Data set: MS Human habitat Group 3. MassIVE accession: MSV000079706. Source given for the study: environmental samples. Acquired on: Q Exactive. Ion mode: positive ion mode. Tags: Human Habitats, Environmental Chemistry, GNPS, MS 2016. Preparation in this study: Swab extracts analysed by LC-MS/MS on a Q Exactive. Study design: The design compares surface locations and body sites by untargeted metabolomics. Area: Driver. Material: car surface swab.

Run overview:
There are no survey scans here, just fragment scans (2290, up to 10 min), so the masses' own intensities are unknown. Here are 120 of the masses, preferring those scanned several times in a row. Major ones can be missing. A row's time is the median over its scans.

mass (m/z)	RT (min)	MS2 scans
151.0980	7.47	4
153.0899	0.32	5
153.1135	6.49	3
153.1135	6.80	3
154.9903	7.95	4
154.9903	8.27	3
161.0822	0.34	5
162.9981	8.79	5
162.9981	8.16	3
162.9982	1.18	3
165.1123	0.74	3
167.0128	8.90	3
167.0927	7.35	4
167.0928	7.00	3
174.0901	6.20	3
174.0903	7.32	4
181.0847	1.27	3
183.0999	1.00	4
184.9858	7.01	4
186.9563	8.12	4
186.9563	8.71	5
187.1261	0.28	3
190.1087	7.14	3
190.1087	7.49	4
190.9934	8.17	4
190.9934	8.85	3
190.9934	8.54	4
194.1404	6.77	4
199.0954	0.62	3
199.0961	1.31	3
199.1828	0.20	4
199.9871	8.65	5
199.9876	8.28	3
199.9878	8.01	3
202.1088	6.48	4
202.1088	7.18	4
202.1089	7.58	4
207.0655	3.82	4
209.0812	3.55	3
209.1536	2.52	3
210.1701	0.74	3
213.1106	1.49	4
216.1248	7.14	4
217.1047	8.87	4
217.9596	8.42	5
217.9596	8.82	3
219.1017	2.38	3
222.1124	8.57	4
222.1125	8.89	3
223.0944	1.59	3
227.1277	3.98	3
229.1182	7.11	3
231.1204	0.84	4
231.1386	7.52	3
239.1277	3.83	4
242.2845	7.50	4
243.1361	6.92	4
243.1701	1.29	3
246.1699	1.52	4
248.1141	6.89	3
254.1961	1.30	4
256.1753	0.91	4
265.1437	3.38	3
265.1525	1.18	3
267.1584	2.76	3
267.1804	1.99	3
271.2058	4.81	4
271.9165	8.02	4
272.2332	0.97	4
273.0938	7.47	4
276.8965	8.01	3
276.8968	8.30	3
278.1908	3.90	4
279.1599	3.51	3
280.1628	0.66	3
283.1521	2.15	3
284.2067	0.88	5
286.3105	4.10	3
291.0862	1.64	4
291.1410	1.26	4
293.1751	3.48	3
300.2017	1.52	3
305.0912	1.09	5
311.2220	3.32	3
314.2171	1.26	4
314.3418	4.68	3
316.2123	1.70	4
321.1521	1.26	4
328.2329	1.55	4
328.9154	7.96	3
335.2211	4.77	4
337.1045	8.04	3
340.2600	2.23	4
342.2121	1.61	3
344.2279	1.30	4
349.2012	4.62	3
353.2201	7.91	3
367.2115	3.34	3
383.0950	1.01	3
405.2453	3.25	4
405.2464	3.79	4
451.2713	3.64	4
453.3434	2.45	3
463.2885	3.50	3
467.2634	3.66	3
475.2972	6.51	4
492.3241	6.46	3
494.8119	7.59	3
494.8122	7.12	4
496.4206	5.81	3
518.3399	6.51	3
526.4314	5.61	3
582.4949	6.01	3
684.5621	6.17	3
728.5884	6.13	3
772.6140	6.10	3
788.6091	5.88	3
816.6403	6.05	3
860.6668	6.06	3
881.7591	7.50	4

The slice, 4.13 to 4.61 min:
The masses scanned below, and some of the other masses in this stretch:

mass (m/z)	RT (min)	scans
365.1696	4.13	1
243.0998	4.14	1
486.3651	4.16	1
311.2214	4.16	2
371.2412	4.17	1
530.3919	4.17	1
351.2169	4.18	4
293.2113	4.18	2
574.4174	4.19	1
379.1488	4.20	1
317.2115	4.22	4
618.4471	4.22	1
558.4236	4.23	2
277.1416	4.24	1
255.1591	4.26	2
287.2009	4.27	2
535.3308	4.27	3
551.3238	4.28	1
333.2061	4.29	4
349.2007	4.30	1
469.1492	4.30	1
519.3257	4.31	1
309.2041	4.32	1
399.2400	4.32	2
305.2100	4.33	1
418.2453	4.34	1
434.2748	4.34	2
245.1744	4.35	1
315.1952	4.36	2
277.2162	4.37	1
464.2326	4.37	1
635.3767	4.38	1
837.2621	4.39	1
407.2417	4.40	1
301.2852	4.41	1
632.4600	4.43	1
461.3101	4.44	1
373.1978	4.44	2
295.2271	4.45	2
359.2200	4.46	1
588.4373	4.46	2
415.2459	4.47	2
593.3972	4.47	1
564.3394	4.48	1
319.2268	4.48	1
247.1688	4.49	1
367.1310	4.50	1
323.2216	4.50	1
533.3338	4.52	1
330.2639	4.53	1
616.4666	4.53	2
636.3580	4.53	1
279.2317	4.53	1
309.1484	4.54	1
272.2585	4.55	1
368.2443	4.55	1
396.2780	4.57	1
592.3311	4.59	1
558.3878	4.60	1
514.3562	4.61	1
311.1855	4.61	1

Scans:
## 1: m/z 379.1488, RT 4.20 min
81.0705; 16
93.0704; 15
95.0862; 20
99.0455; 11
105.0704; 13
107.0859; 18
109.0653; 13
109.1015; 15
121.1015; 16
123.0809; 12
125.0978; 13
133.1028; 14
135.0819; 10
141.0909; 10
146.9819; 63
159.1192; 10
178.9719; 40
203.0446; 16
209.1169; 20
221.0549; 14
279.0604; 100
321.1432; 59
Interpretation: Candidate ion formulas, none certain: C14H29NaO8P+ 0.15. Low-mass fragments fit 121.1015 C9H13+, 109.1015 C8H13+, 107.0859 C8H11+, 95.0862 C7H11+, 81.0705 C6H9+.

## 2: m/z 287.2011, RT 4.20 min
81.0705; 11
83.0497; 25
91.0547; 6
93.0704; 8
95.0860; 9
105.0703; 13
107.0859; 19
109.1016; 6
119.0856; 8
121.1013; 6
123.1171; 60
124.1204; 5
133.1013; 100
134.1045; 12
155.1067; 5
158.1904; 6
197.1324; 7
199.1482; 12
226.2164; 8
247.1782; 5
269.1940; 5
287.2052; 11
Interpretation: The ion is C19H27O2+. Confidence 1.00.

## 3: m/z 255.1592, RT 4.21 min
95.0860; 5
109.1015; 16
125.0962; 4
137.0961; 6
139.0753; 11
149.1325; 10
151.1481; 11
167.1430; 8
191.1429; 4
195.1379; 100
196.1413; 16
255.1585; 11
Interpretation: The ion is C14H23O4+. Confidence 0.99.

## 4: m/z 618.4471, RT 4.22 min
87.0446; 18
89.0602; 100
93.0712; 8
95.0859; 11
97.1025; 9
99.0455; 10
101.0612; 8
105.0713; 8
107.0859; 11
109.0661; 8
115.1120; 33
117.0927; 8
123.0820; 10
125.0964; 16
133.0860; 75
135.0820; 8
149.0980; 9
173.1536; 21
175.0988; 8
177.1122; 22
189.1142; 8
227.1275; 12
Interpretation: Low-mass fragments fit 125.0964 C8H13O+, 115.1120 C7H15O+, 95.0859 C7H11+, 89.0602 C4H9O2+, 87.0446 C4H7O2+.

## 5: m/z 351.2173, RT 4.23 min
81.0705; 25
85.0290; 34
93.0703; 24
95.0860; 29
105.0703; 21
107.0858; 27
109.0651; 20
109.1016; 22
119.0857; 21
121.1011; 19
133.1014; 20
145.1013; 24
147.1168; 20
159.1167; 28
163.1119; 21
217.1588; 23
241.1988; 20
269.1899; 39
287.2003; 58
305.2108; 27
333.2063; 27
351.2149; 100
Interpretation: The ion is C20H31O5+. Confidence 1.00.

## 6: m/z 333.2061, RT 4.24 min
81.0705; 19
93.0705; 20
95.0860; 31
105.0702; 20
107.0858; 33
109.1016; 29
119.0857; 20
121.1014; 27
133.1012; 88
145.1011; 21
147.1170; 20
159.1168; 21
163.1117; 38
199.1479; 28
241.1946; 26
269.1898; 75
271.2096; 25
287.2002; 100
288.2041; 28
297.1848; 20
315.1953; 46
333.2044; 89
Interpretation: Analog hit: a known compound | CC1(C(=O)O)CCCC2(C)C1CCC13CC(CCC21)C1(CO)OC31 | [M+H-H2O]+ | delta +15.9949 | +O. (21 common, 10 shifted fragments) That gives C20H29O4+. Treat the relationship as a lead only.

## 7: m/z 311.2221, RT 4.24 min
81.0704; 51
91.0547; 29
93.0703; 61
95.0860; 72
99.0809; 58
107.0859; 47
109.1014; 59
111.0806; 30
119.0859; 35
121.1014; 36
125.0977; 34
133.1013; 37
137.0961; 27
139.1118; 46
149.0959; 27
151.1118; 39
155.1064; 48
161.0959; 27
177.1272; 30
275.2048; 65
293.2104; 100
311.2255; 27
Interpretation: The ion is C18H31O4+. Confidence 1.00.

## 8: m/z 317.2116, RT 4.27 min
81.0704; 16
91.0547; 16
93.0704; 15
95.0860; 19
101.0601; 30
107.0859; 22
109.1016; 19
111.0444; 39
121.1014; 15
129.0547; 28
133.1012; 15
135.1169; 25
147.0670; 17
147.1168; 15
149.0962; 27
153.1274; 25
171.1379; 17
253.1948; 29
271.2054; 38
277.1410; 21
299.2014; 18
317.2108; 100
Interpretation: The ion is C20H29O3+. Confidence 0.99.

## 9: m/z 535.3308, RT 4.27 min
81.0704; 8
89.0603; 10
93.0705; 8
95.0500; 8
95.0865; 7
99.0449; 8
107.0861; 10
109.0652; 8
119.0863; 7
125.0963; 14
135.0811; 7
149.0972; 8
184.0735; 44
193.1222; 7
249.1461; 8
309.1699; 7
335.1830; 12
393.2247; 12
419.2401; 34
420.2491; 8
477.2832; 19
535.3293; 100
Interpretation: Low-mass fragments fit 125.0963 C8H13O+, 109.0652 C7H9O+, 107.0861 C8H11+, 93.0705 C7H9+, 89.0603 C4H9O2+.

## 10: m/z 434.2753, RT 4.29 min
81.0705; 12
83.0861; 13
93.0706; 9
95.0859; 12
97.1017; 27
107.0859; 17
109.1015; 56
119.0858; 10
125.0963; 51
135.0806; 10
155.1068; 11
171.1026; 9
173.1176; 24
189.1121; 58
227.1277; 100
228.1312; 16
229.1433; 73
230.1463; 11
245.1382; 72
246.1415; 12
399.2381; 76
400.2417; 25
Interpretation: Ion C21H40NO8+, likely [M+NH4]+ of C21H36O8; structure open. Confidence 0.99.

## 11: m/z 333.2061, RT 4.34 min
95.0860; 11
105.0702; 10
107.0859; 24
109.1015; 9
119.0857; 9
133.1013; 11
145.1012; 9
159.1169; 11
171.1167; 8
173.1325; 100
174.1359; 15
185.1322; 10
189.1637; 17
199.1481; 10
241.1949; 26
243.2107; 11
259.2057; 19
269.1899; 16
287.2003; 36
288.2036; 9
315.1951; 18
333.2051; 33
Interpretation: The ion is C20H29O4+. Confidence 1.00. Likely class: Prenol lipids.

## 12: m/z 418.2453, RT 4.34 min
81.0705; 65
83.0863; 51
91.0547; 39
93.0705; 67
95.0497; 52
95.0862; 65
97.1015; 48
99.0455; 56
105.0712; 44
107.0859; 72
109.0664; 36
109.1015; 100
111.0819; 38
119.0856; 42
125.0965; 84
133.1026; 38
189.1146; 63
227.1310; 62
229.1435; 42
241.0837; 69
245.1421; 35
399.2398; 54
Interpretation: Low-mass fragments fit 125.0965 C8H13O+, 109.1015 C8H13+, 107.0859 C8H11+, 95.0862 C7H11+, 93.0705 C7H9+.

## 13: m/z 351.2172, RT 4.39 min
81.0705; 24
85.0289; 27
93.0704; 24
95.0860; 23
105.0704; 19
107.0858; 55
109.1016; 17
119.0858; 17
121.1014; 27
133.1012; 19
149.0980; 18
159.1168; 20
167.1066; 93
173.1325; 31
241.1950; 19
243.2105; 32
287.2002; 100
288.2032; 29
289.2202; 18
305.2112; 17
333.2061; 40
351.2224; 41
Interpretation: The ion is C20H31O5+. Confidence 1.00.

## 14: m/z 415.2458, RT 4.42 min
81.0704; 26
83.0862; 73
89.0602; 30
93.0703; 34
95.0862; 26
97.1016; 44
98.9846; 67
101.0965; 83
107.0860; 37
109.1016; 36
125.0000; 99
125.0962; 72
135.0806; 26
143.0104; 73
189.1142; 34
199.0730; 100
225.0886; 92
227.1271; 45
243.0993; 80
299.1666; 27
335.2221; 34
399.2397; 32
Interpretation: [M+H]+ of C18H39O8P; probably bis(2-butoxyethyl) 2-(3-hydroxybutoxy)ethyl phosphate, CCCCOCCOP(=O)(OCCOCCCC)OCCOCCC(C)O or a near isomer. Confidence 0.78. Likely class: Organic phosphoric acids and derivatives.
Chance of each structure for C18H39O8P [M+H]+: bis(2-butoxyethyl) 2-(3-hydroxybutoxy)ethyl phosphate, CCCCOCCOP(=O)(OCCOCCCC)OCCOCCC(C)O 0.18; bis(2-butoxyethyl) 2-(4-hydroxybutoxy)ethyl phosphate, CCCCOCCOP(=O)(OCCOCCCC)OCCOCCCCO 0.11; none of these 0.71

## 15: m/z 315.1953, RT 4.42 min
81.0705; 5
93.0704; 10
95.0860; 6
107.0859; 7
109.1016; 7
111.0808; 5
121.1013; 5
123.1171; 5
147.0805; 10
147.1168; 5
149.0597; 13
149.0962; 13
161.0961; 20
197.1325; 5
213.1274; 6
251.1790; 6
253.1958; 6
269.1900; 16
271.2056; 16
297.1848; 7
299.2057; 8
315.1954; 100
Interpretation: The ion is C20H27O3+. Confidence 1.00. Likely class: Prenol lipids.

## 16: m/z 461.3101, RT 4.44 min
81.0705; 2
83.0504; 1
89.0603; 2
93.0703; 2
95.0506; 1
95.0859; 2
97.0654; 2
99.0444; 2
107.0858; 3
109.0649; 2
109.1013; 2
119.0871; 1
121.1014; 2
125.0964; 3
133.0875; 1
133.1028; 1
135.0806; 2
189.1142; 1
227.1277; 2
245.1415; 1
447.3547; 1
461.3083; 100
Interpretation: Tentative composition C22H46NaO8+. This ion alone may not settle the call.

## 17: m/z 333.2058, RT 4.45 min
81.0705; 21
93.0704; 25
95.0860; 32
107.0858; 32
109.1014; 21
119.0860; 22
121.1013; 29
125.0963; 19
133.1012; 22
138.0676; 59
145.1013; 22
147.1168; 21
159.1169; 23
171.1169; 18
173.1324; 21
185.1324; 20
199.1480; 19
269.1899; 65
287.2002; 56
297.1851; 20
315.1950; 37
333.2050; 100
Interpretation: The ion is C20H29O4+. Confidence 1.00.

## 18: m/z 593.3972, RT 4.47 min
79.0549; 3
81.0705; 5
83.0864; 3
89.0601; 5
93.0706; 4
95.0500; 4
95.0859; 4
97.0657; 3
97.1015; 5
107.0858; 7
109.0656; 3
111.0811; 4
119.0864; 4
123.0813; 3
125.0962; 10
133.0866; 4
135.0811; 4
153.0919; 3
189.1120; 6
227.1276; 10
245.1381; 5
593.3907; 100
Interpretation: Low-mass fragments fit 125.0962 C8H13O+, 107.0858 C8H11+, 97.1015 C7H13+, 89.0601 C4H9O2+, 81.0705 C6H9+.

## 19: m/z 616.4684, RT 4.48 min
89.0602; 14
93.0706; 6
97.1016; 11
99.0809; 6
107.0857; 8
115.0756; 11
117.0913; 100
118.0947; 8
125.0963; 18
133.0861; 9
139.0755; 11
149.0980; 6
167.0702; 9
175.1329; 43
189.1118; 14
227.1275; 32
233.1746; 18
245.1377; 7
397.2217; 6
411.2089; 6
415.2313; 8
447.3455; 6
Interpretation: Candidate ion formulas, none certain: C34H67NO6P+ 0.52; C36H62N3O5+ 0.29. The first would be C34H66NO6P as [M+H]+. Low-mass fragments fit 125.0963 C8H13O+, 117.0913 C6H13O2+, 115.0756 C6H11O2+, 97.1016 C7H13+, 89.0602 C4H9O2+.

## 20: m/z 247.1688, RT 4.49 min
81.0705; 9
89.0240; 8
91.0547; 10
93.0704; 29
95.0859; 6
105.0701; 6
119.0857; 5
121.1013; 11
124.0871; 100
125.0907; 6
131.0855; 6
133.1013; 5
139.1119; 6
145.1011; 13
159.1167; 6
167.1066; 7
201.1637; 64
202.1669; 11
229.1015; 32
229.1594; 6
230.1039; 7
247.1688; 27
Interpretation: The ion is C16H23O2+.

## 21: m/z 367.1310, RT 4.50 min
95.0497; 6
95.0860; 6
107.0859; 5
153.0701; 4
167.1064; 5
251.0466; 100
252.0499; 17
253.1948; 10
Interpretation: Candidate ion formulas, none certain: C18H24O6P+ 0.12. Low-mass fragments fit 107.0859 C8H11+, 95.0860 C7H11+, 95.0497 C6H7O+.

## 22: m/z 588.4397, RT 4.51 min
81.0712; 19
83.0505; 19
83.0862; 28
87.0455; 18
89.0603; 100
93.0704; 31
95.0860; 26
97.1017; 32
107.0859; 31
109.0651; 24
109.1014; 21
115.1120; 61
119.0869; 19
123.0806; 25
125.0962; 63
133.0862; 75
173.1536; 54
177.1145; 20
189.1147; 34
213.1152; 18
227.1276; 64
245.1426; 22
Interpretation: Low-mass fragments fit 125.0962 C8H13O+, 115.1120 C7H15O+, 107.0859 C8H11+, 97.1017 C7H13+, 89.0603 C4H9O2+.

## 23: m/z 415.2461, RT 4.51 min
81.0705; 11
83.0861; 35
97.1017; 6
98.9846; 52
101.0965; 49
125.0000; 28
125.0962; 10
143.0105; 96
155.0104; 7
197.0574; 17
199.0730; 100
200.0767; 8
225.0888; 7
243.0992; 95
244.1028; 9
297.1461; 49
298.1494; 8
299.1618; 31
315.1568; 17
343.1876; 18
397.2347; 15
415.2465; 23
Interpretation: Level 3: C18H39O8P | [M+H]+ | CCCCOCCOP(=O)(OCCOCCCC)OCCOCCC(C)O or isomer

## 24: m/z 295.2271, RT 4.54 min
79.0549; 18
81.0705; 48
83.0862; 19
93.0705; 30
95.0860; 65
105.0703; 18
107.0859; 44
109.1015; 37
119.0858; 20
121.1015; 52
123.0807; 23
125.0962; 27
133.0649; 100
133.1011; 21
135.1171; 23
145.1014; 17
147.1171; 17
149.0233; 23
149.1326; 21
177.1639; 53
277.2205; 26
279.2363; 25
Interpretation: Ion C18H31O3+, likely [M+H]+ of C18H30O3; structure open. Confidence 0.93.

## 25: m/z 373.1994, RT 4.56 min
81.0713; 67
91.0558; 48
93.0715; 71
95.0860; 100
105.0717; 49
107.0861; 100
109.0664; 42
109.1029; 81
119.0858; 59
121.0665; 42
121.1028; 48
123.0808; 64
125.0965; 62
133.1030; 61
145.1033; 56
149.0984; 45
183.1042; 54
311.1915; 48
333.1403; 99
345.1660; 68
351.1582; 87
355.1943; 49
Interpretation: Low-mass fragments fit 125.0965 C8H13O+, 123.0808 C8H11O+, 119.0858 C9H11+, 107.0861 C8H11+, 95.0860 C7H11+.

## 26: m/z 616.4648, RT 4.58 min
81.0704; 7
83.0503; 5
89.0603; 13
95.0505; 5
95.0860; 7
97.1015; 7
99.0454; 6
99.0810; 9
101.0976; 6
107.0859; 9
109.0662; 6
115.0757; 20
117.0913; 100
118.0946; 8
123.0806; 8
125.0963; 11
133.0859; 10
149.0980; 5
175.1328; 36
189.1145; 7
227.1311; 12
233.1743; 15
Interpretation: Tentatively PPG (10), CC(O)COC(C)COC(C)COC(C)COC(C)COC(C)COC(C)COC(C)COC(C)COC(C)CO (C30H62O11, [M+NH4]+). Confidence 0.67.
Chance of each structure for C30H62O11 [M+NH4]+: PPG (10), CC(O)COC(C)COC(C)COC(C)COC(C)COC(C)COC(C)COC(C)COC(C)COC(C)CO 0.67; CC(O)COC(C)COC(C)COC(C)COC(C)COCC(C)OCC(C)OCC(C)OCC(C)OCC(C)O 0.07; none of these 0.26

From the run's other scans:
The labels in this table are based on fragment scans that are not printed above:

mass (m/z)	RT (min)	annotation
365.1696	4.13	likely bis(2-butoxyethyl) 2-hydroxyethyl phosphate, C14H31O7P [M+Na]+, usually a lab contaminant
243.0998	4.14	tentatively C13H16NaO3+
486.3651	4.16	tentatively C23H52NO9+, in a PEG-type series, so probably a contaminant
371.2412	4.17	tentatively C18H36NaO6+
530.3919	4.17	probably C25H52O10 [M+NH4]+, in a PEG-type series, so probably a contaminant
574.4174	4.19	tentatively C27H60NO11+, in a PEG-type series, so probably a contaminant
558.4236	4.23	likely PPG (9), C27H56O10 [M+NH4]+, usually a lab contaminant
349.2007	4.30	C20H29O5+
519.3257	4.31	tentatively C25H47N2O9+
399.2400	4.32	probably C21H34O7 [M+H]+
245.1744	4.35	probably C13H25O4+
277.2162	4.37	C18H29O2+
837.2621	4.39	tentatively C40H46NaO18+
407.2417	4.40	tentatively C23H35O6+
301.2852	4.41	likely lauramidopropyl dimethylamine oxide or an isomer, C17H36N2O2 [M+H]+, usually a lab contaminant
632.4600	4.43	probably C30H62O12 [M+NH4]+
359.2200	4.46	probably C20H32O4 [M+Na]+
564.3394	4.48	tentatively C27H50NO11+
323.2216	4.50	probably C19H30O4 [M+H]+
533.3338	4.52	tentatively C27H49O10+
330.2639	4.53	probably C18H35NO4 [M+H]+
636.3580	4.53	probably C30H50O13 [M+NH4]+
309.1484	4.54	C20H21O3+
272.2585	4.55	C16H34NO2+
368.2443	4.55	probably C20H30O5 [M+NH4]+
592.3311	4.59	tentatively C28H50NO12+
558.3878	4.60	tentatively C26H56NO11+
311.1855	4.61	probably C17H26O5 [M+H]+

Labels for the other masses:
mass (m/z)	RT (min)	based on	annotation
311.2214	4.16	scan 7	C18H31O4+
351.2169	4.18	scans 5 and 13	C20H31O5+
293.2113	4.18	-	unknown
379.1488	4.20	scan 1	unknown
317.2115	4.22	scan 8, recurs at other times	C20H29O3+ (perhaps background, or a peak's tail)
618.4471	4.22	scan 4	unknown
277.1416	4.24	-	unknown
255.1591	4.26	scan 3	C14H23O4+
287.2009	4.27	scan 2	C19H27O2+
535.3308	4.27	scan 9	unknown
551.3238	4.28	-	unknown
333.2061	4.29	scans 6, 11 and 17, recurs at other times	C20H29O4+ (perhaps background, or a peak's tail)
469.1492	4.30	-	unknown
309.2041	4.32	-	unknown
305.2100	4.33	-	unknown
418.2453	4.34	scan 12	unknown
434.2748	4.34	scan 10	probably C21H36O8 [M+NH4]+
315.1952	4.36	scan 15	C20H27O3+
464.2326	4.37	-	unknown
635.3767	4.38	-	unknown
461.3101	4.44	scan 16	tentatively C22H46NaO8+
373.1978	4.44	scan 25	unknown
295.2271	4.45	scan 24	probably C18H30O3 [M+H]+
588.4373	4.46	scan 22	unknown
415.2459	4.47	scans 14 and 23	likely bis(2-butoxyethyl) 2-(3-hydroxybutoxy)ethyl phosphate or an isomer, C18H39O8P [M+H]+, usually a lab contaminant
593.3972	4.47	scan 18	unknown
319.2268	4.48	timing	probably [M+H-H2O]+ of the molecule that gives 359.2200 (C20H32O4)
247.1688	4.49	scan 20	probably C16H23O2+
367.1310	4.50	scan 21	unknown
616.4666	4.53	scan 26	tentatively PPG (10), C30H62O11 [M+NH4]+, usually a lab contaminant
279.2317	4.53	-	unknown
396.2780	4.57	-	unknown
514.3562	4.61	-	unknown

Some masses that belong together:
- At 4.46 min, 2 masses probably come from one molecule, C20H32O4: 359.2200 [M+Na]+ and 319.2268 [M+H-H2O]+.